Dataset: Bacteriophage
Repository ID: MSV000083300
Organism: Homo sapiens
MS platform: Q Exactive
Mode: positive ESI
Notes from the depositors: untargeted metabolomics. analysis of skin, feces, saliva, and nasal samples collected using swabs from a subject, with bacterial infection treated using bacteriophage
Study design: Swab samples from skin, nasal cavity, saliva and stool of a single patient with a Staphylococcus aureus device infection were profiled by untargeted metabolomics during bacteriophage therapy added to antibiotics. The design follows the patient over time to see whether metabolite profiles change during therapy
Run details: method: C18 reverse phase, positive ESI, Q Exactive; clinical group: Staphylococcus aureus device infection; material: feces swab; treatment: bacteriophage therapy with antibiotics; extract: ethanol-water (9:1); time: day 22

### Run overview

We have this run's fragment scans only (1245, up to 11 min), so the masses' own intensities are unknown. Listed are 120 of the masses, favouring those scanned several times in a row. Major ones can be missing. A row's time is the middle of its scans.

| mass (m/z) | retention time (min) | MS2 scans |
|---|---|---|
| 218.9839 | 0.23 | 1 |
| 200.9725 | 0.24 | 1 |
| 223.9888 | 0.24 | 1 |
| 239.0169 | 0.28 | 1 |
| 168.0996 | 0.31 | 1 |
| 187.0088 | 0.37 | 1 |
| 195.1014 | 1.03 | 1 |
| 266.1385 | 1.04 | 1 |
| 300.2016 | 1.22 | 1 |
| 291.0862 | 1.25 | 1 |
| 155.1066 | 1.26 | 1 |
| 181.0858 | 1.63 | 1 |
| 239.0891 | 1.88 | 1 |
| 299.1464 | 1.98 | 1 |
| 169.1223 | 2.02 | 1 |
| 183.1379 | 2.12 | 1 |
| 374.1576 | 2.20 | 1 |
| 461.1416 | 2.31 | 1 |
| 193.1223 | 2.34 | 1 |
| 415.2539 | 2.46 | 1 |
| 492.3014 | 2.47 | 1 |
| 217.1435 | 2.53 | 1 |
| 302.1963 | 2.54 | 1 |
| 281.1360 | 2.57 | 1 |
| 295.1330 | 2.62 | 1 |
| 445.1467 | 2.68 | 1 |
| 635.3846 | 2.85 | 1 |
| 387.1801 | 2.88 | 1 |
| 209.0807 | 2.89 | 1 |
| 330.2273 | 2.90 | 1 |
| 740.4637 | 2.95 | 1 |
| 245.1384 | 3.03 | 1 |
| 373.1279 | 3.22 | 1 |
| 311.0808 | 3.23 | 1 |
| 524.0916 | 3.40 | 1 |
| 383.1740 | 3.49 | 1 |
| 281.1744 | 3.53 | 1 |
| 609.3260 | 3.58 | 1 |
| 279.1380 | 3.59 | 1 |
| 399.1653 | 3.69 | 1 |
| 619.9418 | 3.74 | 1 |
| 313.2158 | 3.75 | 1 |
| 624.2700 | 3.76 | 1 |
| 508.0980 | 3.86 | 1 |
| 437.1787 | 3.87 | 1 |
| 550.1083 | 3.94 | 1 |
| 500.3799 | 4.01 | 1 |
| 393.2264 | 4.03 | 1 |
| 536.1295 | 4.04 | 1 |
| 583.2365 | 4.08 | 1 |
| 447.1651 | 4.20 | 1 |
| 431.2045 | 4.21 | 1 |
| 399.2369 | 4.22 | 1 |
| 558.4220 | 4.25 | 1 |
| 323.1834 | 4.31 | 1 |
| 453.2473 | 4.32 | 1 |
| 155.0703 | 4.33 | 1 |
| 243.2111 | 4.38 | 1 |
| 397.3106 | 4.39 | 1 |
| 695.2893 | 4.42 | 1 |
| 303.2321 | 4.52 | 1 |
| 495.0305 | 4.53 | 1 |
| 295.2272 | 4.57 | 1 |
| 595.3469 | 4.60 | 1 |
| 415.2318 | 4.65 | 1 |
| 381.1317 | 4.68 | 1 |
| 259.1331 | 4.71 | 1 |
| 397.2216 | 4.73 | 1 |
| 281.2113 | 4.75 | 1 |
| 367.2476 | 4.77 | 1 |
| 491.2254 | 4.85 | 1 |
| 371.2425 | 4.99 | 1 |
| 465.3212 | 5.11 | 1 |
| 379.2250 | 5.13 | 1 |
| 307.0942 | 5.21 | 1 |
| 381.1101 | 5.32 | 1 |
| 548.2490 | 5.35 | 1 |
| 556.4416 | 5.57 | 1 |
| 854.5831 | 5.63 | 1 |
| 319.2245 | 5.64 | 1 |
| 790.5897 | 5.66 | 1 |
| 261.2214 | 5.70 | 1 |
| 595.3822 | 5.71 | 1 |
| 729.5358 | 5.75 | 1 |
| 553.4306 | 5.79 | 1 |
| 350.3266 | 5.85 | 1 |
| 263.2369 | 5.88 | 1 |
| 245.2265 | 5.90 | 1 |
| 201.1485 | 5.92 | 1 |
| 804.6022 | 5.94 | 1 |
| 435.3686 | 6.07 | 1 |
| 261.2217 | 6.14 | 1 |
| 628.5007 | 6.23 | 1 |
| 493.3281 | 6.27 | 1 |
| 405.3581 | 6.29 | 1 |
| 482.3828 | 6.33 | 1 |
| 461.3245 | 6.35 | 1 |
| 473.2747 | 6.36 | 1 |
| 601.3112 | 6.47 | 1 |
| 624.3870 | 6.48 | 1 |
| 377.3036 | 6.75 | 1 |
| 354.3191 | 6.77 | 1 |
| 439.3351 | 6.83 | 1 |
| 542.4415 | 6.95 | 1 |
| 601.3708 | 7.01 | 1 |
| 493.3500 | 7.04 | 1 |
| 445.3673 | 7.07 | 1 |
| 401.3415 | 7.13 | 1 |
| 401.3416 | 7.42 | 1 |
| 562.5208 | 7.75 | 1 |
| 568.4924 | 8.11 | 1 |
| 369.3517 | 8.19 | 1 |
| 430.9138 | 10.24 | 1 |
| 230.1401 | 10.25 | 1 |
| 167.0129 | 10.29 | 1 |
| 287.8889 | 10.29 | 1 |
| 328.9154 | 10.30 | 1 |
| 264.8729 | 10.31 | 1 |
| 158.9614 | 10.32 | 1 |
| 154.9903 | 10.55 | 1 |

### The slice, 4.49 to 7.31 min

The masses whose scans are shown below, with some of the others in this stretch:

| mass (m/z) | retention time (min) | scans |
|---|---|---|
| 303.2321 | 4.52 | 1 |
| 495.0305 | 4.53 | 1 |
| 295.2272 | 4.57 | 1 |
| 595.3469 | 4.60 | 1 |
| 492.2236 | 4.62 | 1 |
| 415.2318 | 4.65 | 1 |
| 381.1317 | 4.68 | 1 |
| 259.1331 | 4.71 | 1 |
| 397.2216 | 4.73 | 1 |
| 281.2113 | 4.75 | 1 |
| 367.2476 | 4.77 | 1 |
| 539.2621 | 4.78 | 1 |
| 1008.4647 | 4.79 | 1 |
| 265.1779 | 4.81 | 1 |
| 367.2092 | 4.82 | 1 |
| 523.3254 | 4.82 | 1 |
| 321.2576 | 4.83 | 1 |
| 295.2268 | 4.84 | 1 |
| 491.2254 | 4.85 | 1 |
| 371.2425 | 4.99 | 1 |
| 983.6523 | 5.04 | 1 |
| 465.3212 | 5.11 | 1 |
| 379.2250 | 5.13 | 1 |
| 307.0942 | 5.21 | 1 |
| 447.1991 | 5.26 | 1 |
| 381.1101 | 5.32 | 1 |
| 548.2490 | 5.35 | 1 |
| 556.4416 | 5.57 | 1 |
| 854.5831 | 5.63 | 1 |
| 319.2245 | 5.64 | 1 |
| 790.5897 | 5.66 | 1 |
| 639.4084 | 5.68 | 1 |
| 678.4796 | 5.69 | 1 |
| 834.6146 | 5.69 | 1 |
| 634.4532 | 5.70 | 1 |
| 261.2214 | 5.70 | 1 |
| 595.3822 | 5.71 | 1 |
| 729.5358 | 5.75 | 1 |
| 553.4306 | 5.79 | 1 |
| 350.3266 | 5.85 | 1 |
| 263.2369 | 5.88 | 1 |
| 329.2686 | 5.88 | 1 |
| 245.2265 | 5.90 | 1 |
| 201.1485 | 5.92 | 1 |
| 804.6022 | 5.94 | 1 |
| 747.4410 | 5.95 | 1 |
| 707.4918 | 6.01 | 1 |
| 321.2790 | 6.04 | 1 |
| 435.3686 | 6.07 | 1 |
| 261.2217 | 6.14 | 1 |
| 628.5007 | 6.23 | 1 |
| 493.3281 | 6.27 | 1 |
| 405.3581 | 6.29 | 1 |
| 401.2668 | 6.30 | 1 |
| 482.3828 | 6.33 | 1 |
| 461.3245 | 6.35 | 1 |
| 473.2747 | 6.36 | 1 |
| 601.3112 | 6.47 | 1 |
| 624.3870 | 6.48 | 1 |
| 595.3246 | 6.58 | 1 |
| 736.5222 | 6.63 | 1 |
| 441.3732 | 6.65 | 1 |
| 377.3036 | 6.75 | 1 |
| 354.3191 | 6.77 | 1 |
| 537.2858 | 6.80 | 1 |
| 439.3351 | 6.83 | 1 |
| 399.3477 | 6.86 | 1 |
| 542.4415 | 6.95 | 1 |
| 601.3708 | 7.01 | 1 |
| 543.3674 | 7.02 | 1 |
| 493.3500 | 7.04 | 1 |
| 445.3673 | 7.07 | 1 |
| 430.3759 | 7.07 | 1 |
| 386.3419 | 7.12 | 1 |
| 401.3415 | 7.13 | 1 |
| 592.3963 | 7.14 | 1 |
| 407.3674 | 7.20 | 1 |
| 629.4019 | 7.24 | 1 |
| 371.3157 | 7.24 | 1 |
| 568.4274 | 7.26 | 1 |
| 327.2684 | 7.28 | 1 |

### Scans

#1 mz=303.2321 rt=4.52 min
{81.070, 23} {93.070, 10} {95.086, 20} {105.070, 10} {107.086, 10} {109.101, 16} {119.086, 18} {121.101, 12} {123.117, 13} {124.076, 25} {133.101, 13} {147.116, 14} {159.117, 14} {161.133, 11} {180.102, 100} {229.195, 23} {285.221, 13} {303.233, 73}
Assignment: Ion formula C20H31O2+; adduct and structure open.
Peak assignments:
81.070 C6H9+
93.070 C7H9+
95.086 C7H11+
105.070 C8H9+
107.086 C8H11+
109.101 C8H13+
119.086 C9H11+
121.101 C9H13+
123.117 C9H15+
133.101 C10H13+
147.116 C11H15+
159.117 C12H15+
161.133 C12H17+
229.195 C17H25+ (loss of C3H6O2)
285.221 C20H29O+ (loss of H2O)
303.233 precursor

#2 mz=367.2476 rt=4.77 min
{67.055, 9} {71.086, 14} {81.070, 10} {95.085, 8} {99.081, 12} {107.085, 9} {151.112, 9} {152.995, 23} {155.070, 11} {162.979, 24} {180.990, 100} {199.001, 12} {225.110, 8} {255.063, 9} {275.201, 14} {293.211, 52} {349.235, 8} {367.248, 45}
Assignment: Ion formula probably C21H35O5+. A better scan would help confirm this.

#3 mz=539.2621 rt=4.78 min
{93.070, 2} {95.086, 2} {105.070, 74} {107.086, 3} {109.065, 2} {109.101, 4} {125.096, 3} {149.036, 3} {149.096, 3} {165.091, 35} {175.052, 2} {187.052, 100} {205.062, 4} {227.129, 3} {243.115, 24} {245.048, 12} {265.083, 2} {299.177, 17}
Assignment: By mass alone: 105.070 C8H9+. Ranked ion formulas (unconfirmed): C29H40NaO8+, score 0.22.

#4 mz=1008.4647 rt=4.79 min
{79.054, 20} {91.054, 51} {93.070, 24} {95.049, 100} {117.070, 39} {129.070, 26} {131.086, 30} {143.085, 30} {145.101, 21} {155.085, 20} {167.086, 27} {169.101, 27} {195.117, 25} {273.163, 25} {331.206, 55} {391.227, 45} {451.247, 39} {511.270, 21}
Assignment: By mass alone: 169.101 C13H13+, 155.085 C12H11+, 145.101 C11H13+, 143.085 C11H11+, 131.086 C10H11+, 129.070 C10H9+, 117.070 C9H9+, 95.049 C6H7O+, 93.070 C7H9+, 91.054 C7H7+, 79.054 C6H7+. Often a marker: 91.054 (benzyl or tropylium); isomers are possible.

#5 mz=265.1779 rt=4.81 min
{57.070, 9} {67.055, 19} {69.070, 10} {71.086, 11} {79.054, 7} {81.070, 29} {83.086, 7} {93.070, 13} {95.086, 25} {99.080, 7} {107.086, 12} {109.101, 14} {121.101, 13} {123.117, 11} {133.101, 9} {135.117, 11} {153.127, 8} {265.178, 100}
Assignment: By mass alone: 153.127 C10H17O+, 123.117 C9H15+, 109.101 C8H13+, 99.080 C6H11O+, 95.086 C7H11+, 83.086 C6H11+, 81.070 C6H9+, 71.086 C5H11+, 69.070 C5H9+, 67.055 C5H7+, 57.070 C4H9+.

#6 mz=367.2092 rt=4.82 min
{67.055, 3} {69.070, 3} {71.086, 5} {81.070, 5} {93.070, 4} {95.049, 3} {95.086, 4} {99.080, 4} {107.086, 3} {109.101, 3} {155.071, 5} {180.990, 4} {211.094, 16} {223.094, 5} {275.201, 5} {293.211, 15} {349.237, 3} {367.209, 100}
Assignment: C18H32NaO6+; most likely C18H32O6 as [M+Na]+. No structure assigned.
Peak assignments:
67.055 C5H7+
69.070 C5H9+
71.086 C5H11+
81.070 C6H9+
93.070 C7H9+
95.049 C6H7O+
95.086 C7H11+
99.080 C6H11O+
107.086 C8H11+
109.101 C8H13+
155.071 C8H11O3+
211.094 C9H16NaO4+
223.094 C10H16NaO4+
275.201 C18H27O2+
293.211 C18H29O3+
367.209 precursor

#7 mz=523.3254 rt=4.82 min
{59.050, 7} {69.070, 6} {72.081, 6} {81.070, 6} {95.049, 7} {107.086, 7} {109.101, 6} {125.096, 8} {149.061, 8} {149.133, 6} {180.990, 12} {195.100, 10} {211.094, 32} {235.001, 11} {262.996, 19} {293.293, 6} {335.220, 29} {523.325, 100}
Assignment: C27H48NaO8+; most likely C27H48O8 as [M+Na]+. No structure assigned. A better scan would help confirm this.
Peak assignments:
59.050 C3H7O+
69.070 C5H9+
81.070 C6H9+
95.049 C6H7O+
107.086 C8H11+
109.101 C8H13+
125.096 C8H13O+
149.061 C9H9O2+
149.133 C11H17+
195.100 C9H16NaO3+
211.094 C9H16NaO4+
335.220 C18H32NaO4+
523.325 precursor

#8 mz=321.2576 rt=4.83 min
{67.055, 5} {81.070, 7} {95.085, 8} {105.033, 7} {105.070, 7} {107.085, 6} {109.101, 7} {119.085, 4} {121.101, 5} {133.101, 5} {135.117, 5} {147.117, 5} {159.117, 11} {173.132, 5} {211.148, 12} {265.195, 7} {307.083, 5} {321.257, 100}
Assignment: Ion formula probably C24H33+.
Peak assignments:
67.055 C5H7+
81.070 C6H9+
95.085 C7H11+
105.070 C8H9+
107.085 C8H11+
109.101 C8H13+
119.085 C9H11+
121.101 C9H13+
133.101 C10H13+
135.117 C10H15+
147.117 C11H15+
159.117 C12H15+
173.132 C13H17+
211.148 C16H19+
265.195 C20H25+ (loss of C4H8)
321.257 precursor
Candidates for C24H36O2 [M+H-2H2O]+, with the chance of each:
CC12CCC(O)CC1=CC(O)C1C2CCC2(C)C(C3=CCCC3)CCC12 (0.39)
CC12CCC(C3=CCCC3)CC1=CC(O)C1C2CCC2(C)C(O)CCC12 (0.08)
not listed (0.53)

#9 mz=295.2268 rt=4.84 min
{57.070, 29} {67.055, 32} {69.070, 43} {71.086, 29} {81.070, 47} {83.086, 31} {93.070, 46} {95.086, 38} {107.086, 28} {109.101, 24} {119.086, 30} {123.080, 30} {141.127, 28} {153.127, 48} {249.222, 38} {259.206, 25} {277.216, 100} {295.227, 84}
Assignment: C18H31O3+; most likely C18H30O3 as [M+H]+. No structure assigned.
Peak assignments:
57.070 C4H9+
67.055 C5H7+
69.070 C5H9+
71.086 C5H11+
81.070 C6H9+
83.086 C6H11+
93.070 C7H9+
95.086 C7H11+
107.086 C8H11+
109.101 C8H13+
119.086 C9H11+
123.080 C8H11O+
141.127 C9H17O+
153.127 C10H17O+
249.222 C17H29O+ (loss of CH2O2)
259.206 C18H27O+ (loss of 2 H2O)
277.216 C18H29O2+ (loss of H2O)
295.227 precursor

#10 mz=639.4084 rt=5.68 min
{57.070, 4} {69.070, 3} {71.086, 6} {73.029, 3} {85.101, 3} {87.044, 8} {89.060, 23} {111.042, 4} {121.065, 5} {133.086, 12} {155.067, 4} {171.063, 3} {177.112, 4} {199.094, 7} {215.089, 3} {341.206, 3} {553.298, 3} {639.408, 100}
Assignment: C33H60NaO10+; most likely C33H60O10 as [M+Na]+. No structure assigned.
Peak assignments:
57.070 C4H9+
69.070 C5H9+
71.086 C5H11+
73.029 C3H5O2+
85.101 C6H13+
87.044 C4H7O2+
89.060 C4H9O2+
111.042 C4H8NaO2+
121.065 C8H9O+
133.086 C6H13O3+
155.067 C6H12NaO3+
171.063 C6H12NaO4+
177.112 C8H17O4+
199.094 C8H16NaO4+
215.089 C8H16NaO5+
553.298 C27H46NaO10+ (loss of C6H14)
639.408 precursor
Candidates for C33H60O10 [M+Na]+, with the chance of each:
CCCCCCC(C)(C)c1ccc(OCCOCCOCCOCCOCCOCCOCCOCCOCCO)cc1 (0.11)
Nonoxynol-9, CCCCCCCCCc1ccc(OCCOCCOCCOCCOCCOCCOCCOCCOCCO)cc1 (0.09)
not listed (0.80)

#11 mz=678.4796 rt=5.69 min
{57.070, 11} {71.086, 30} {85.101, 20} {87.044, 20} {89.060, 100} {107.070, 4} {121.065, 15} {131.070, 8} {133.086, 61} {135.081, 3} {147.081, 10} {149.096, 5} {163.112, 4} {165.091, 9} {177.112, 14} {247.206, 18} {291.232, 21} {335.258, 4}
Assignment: [M+NH4]+ of C35H64O11; a weak lead is CCCCCCCCCc1ccc(OCCOCCOCCOCCOCCOCCOCCOCCOCCOCCO)cc1 or something close to it. Class: Phenol ethers.
Peak assignments:
57.070 C4H9+
71.086 C5H11+
85.101 C6H13+
87.044 C4H7O2+
89.060 C4H9O2+
121.065 C8H9O+
131.070 C6H11O3+
133.086 C6H13O3+
147.081 C10H11O+
149.096 C10H13O+
163.112 C11H15O+
165.091 C10H13O2+
177.112 C8H17O4+
247.206 C17H27O+
291.232 C19H31O2+
335.258 C21H35O3+
Candidates for C35H64O11 [M+NH4]+, with the chance of each:
CCCCCCCCCc1ccc(OCCOCCOCCOCCOCCOCCOCCOCCOCCOCCO)cc1 (0.18)
CCCCCCC(C)(C)c1ccc(OCCOCCOCCOCCOCCOCCOCCOCCOCCOCCO)cc1 (0.14)
CC(C)CC(C)CC(C)c1ccc(OCCOCCOCCOCCOCCOCCOCCOCCOCCOCCO)cc1 (0.06)
not listed (0.62)

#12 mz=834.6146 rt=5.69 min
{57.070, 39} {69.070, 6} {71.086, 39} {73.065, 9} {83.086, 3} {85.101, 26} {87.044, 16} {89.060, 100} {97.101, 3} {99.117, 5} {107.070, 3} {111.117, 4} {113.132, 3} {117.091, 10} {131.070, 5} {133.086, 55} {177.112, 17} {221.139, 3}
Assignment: C41H88NO15+; most likely C41H84O15 as [M+NH4]+. No structure assigned.
Peak assignments:
57.070 C4H9+
69.070 C5H9+
71.086 C5H11+
73.065 C4H9O+
85.101 C6H13+
87.044 C4H7O2+
89.060 C4H9O2+
99.117 C7H15+
117.091 C6H13O2+
131.070 C6H11O3+
133.086 C6H13O3+
177.112 C8H17O4+
Candidates for C41H84O15 [M+NH4]+, with the chance of each:
CCCCCCCCCCCCCOCCOCCOCCOCCOCCOCCOCCOCCOCCOCCOCCOCCOCCOCCO (0.28)
CC(C)CCCCCCCCCCOCCOCCOCCOCCOCCOCCOCCOCCOCCOCCOCCOCCOCCOCCO (0.06)
not listed (0.66)

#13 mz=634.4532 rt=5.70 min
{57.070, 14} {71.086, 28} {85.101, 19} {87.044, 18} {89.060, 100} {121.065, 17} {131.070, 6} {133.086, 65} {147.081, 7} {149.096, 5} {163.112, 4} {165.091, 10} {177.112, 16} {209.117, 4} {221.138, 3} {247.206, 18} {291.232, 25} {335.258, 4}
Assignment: Elutes with scan 10, and together they fit one molecule, C33H60O10, as [M+Na]+ there and [M+NH4]+ here. Nonoxynol-9, C33H60O10, [M+NH4]+, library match (level 2). SMILES CCCCCCCCCc1ccc(OCCOCCOCCOCCOCCOCCOCCOCCOCCO)cc1.
Peak assignments:
57.070 C4H9+ (piece *CCCC)
71.086 C5H11+ (piece *CCCCC)
85.101 C6H13+ (piece *CCCCCC)
87.044 C4H7O2+
89.060 C4H9O2+ (piece *CCOCCO)
121.065 C8H9O+
131.070 C6H11O3+
133.086 C6H13O3+ (piece *CCOCCOCCO)
147.081 C10H11O+
149.096 C10H13O+
163.112 C11H15O+
165.091 C10H13O2+
177.112 C8H17O4+ (piece *CCOCCOCCOCCO)
209.117 C12H17O3+
221.138 C10H21O5+ (piece *CCOCCOCCOCCOCCO)
247.206 C17H27O+ (piece *CCOc1ccc(CCCCCCCCC)cc1)
291.232 C19H31O2+ (piece *CCOCCOc1ccc(CCCCCCCCC)cc1)
335.258 C21H35O3+ (piece *CCOCCOCCOc1ccc(CCCCCCCCC)cc1)

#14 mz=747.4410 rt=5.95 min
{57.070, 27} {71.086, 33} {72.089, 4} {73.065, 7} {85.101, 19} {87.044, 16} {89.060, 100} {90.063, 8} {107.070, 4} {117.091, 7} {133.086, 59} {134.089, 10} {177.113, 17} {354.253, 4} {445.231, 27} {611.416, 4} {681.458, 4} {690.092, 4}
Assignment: By mass alone: 133.086 C6H13O3+, 117.091 C6H13O2+, 89.060 C4H9O2+, 87.044 C4H7O2+, 85.101 C6H13+, 73.065 C4H9O+, 71.086 C5H11+, 57.070 C4H9+. Often a marker: 133.086 (polyethylene glycol unit), 89.060 (polyethylene glycol unit); isomers are possible.

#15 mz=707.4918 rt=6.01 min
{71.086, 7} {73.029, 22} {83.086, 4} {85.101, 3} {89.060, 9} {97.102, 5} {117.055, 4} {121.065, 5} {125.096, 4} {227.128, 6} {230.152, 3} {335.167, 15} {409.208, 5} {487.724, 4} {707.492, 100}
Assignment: C35H72NaO12+; most likely C35H72O12 as [M+Na]+. No structure assigned. Another ion of the same compound would help confirm this.
Peak assignments:
71.086 C5H11+
73.029 C3H5O2+
83.086 C6H11+
85.101 C6H13+
89.060 C4H9O2+
97.102 C7H13+
117.055 C5H9O3+
121.065 C8H9O+
125.096 C8H13O+
227.128 C12H19O4+
335.167 C13H28NaO8+
707.492 precursor

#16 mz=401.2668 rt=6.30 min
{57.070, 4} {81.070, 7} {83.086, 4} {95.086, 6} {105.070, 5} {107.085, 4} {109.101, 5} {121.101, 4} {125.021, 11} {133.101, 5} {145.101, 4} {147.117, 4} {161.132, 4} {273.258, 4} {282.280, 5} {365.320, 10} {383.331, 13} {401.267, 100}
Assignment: By mass alone: 161.132 C12H17+, 147.117 C11H15+, 145.101 C11H13+, 133.101 C10H13+, 121.101 C9H13+, 109.101 C8H13+, 107.085 C8H11+, 105.070 C8H9+, 95.086 C7H11+, 83.086 C6H11+, 81.070 C6H9+, 57.070 C4H9+.

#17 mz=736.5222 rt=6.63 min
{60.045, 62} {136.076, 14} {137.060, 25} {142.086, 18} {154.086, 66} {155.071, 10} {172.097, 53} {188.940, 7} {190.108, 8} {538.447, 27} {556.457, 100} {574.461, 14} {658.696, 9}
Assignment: C38H74NO12+; most likely C38H73NO12 as [M+H]+. No structure assigned.
Peak assignments:
60.045 C2H6NO+
136.076 C8H10NO+
137.060 C8H9O2+
142.086 C7H12NO2+
154.086 C8H12NO2+
155.071 C8H11O3+
172.097 C8H14NO3+
190.108 C8H16NO4+
538.447 C32H60NO5+
556.457 C32H62NO6+
574.461 C36H62O5+•

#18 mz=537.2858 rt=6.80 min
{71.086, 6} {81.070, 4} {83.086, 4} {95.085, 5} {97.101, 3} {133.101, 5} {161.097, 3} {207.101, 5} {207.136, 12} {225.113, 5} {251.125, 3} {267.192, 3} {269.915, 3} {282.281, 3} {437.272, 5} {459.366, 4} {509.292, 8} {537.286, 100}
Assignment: Precursor loses CO to 509.292. By mass alone: 97.101 C7H13+, 95.085 C7H11+, 83.086 C6H11+, 81.070 C6H9+, 71.086 C5H11+.

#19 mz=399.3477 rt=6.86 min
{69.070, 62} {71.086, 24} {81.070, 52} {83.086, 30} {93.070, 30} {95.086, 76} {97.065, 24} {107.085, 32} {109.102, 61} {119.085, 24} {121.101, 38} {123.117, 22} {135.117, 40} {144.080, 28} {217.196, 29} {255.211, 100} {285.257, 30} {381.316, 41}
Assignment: C24H47O4+; most likely C24H46O4 as [M+H]+. No structure assigned.
Peak assignments:
69.070 C5H9+
71.086 C5H11+
81.070 C6H9+
83.086 C6H11+
93.070 C7H9+
95.086 C7H11+
97.065 C6H9O+
107.085 C8H11+
109.102 C8H13+
119.085 C9H11+
121.101 C9H13+
123.117 C9H15+
135.117 C10H15+
217.196 C16H25+
285.257 C21H33+
Candidates for C24H46O4 [M+H]+, with the chance of each:
Dilauroyl peroxide, CCCCCCCCCCCC(=O)OOC(=O)CCCCCCCCCCC (0.07)
CCCCCCCCCCCCCCCCC(C)(O)CC1(C)OC(=O)CC1O (0.04)
not listed (0.89)

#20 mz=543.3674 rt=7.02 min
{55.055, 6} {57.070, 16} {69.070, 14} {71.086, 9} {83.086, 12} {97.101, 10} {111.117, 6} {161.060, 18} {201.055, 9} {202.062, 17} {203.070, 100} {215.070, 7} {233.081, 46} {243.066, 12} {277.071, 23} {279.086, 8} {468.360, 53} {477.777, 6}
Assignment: Ranked ion formulas (unconfirmed): C33H51O6+, score 0.81. If C33H51O6+: peaks explained: 279.086 C14H15O6+, 277.071 C14H13O6+, 243.066 C14H11O4+, 233.081 C13H13O4+, 215.070 C13H11O3+, 203.070 C12H11O3+, 201.055 C12H9O3+, 161.060 C10H9O2+, 111.117 C8H15+, 97.101 C7H13+, 83.086 C6H11+, 71.086 C5H11+, 69.070 C5H9+, 57.070 C4H9+, 55.055 C4H7+.

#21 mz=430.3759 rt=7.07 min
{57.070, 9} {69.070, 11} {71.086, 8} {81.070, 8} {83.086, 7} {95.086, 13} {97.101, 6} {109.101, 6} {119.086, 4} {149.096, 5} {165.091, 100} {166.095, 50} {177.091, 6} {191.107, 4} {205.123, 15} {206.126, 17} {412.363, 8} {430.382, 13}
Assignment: Ion formula probably C29H49O2+. The selected precursor is its M+1 isotope peak.

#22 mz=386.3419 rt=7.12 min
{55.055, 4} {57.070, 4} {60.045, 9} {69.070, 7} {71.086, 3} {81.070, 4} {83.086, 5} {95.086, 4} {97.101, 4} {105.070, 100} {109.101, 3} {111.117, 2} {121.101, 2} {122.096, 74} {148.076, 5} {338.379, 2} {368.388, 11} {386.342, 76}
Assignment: A weak lead: FA 18:1 amide of phenethylamine, C26H43NO, [M+H]+.
Peak assignments:
60.045 C2H6NO+
69.070 C5H9+
83.086 C6H11+
95.086 C7H11+
105.070 C8H9+
122.096 C8H12N+
148.076 C9H10NO+
386.342 precursor

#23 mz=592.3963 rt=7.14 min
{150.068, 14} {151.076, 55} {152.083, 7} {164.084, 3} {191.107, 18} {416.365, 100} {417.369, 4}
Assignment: Precursor loses C6H8O6 to 416.365. By mass alone: 151.076 C9H11O2+. Ranked ion formulas (unconfirmed): C32H54N3O7+, score 0.28.

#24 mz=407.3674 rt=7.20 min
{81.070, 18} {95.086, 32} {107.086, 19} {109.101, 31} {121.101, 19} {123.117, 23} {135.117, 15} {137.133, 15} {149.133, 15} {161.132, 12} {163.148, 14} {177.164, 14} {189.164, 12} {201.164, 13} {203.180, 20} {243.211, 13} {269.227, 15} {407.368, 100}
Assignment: Ion formula C30H47+; adduct and structure open.
Peak assignments:
81.070 C6H9+
95.086 C7H11+
107.086 C8H11+
109.101 C8H13+
121.101 C9H13+
123.117 C9H15+
135.117 C10H15+
137.133 C10H17+
149.133 C11H17+
161.132 C12H17+
163.148 C12H19+
177.164 C13H21+
189.164 C14H21+
201.164 C15H21+
203.180 C15H23+
243.211 C18H27+
269.227 C20H29+
407.368 precursor

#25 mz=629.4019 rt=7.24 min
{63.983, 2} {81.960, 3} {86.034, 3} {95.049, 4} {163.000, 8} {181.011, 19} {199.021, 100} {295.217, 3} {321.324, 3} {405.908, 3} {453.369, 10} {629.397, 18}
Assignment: C35H58NaO8+; most likely C35H58O8 as [M+Na]+. No structure assigned.
Peak assignments:
163.000 C6H4NaO4+
181.011 C6H6NaO5+
199.021 C6H8NaO6+
629.397 precursor
Candidates for C35H58O8 [M+Na]+, with the chance of each:
Cc1c(C)c2c(c(C)c1OC1OC(C(=O)O)C(O)C(O)C1O)CCC(C)(CCCC(C)CCCC(C)CCCC(C)C)O2 (in silico) (0.14)
not listed (0.86)

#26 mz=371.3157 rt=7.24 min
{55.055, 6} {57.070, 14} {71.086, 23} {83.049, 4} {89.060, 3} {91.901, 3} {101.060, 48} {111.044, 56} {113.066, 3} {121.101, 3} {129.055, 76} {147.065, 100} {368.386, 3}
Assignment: C22H42O4, seen as [M+H]+. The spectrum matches Di(2-ethylhexyl) adipate, CCCCC(CC)COC(=O)CCCCC(=O)OCC(CC)CCCC (MSI level 2).
Peak assignments:
55.055 C4H7+
57.070 C4H9+ (piece *CCCC)
71.086 C5H11+
83.049 C5H7O+
101.060 C5H9O2+
111.044 C6H7O2+
129.055 C6H9O3+
147.065 C6H11O4+

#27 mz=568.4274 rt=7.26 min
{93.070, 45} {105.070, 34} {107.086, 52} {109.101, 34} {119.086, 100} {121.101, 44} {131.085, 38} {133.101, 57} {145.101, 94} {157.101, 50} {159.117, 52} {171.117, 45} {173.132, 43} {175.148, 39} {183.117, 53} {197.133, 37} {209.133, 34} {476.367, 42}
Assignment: By mass alone: 173.132 C13H17+, 171.117 C13H15+, 159.117 C12H15+, 157.101 C12H13+, 145.101 C11H13+, 133.101 C10H13+, 131.085 C10H11+, 121.101 C9H13+, 119.086 C9H11+, 109.101 C8H13+, 107.086 C8H11+, 105.070 C8H9+, 93.070 C7H9+. Ranked ion formulas (unconfirmed): C36H59NO2P+, score 0.25.

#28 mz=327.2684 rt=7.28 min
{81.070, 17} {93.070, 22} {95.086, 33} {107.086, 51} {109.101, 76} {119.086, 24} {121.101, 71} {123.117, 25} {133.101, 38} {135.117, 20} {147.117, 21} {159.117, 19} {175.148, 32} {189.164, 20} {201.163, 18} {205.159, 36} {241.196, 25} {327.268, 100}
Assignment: Ion formula C23H35O+; adduct and structure open.
Peak assignments:
81.070 C6H9+
93.070 C7H9+
95.086 C7H11+
107.086 C8H11+
109.101 C8H13+
119.086 C9H11+
121.101 C9H13+
123.117 C9H15+
133.101 C10H13+
135.117 C10H15+
147.117 C11H15+
159.117 C12H15+
175.148 C13H19+
189.164 C14H21+
201.163 C15H21+
205.159 C14H21O+
241.196 C18H25+ (loss of C5H10O)
327.268 precursor

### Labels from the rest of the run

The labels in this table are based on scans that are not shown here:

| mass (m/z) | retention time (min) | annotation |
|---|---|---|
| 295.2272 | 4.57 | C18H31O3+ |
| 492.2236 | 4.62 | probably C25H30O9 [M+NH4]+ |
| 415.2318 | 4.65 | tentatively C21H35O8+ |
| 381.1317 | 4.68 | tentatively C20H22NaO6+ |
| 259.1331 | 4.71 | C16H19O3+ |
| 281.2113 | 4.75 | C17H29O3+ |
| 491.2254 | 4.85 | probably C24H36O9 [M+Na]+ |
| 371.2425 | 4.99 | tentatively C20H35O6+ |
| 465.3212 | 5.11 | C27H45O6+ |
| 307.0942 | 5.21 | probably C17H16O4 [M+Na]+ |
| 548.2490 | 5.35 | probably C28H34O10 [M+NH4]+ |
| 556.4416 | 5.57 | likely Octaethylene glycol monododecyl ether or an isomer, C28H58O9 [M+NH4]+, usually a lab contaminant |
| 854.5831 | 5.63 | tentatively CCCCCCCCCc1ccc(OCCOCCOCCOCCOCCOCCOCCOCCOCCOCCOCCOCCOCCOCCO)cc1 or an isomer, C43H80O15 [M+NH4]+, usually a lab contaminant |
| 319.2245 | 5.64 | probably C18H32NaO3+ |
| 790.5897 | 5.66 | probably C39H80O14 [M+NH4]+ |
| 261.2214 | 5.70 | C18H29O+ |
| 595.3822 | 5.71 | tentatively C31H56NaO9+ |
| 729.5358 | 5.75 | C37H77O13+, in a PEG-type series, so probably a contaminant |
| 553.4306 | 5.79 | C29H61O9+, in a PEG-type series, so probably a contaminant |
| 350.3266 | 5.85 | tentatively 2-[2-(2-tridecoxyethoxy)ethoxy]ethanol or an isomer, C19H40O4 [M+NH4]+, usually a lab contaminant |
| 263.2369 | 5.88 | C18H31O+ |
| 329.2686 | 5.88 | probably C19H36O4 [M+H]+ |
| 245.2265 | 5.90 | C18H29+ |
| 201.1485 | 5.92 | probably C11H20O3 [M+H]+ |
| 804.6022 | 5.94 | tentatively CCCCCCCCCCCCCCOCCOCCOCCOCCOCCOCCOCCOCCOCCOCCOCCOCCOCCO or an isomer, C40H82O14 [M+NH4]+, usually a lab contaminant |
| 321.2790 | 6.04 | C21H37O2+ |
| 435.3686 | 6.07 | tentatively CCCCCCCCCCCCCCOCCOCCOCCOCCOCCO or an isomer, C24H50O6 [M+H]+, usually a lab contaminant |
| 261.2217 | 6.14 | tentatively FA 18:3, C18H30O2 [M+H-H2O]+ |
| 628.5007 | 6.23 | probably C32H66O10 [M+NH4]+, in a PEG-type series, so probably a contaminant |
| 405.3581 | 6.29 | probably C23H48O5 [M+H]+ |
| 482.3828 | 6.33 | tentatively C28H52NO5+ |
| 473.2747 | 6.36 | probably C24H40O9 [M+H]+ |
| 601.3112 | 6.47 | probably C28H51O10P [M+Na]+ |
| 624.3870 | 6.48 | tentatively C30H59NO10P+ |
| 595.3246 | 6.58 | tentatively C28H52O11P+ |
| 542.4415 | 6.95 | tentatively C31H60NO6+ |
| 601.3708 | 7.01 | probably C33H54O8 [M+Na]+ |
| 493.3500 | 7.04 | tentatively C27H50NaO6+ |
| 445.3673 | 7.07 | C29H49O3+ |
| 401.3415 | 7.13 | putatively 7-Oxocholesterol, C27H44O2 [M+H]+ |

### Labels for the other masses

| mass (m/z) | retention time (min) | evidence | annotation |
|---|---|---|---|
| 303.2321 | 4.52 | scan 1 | C20H31O2+ |
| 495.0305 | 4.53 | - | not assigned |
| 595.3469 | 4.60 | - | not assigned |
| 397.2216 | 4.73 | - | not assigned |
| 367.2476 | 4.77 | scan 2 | tentatively C21H35O5+ |
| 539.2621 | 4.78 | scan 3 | not assigned |
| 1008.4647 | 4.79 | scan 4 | not assigned |
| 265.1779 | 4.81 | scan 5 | not assigned |
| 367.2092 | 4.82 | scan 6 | probably C18H32O6 [M+Na]+ |
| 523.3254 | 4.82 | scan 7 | probably C27H48O8 [M+Na]+ |
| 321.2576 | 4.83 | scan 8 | tentatively C24H33+ |
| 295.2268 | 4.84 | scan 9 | probably C18H30O3 [M+H]+ |
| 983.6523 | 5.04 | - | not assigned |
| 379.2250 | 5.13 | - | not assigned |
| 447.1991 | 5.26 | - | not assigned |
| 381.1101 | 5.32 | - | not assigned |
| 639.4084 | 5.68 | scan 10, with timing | probably [M+Na]+ of the molecule that gives 634.4532 (putatively Nonoxynol-9), usually a lab contaminant |
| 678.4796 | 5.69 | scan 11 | tentatively CCCCCCCCCc1ccc(OCCOCCOCCOCCOCCOCCOCCOCCOCCOCCO)cc1 or an isomer, C35H64O11 [M+NH4]+, usually a lab contaminant |
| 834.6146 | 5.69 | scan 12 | probably C41H84O15 [M+NH4]+ |
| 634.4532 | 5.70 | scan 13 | putatively Nonoxynol-9, C33H60O10 [M+NH4]+, usually a lab contaminant |
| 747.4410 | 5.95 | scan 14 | not assigned |
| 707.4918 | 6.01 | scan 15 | probably C35H72O12 [M+Na]+ |
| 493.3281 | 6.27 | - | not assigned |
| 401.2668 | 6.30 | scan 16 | not assigned |
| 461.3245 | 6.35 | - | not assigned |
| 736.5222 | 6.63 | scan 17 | probably C38H73NO12 [M+H]+ |
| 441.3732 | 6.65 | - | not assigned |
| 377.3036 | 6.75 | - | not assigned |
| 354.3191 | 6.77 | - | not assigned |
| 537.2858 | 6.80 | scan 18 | not assigned |
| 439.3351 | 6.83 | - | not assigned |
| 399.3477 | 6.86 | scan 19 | probably C24H46O4 [M+H]+ |
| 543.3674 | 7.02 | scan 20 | not assigned |
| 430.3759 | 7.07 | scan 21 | perhaps an isotope peak of C29H49O2+ |
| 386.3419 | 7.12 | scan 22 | tentatively FA 18:1 amide of phenethylamine, C26H43NO [M+H]+ |
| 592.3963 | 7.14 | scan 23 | not assigned |
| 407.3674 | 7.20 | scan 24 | C30H47+ |
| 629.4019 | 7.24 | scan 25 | probably C35H58O8 [M+Na]+ |
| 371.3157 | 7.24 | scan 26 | putatively Di(2-ethylhexyl) adipate, C22H42O4 [M+H]+, usually a lab contaminant |
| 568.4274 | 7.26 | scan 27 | not assigned |
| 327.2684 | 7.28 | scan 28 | C23H35O+ |

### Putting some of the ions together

- At 5.70 min, 2 masses probably come from one molecule, putatively Nonoxynol-9 (C33H60O10), usually a lab contaminant: 634.4532 [M+NH4]+ and 639.4084 [M+Na]+.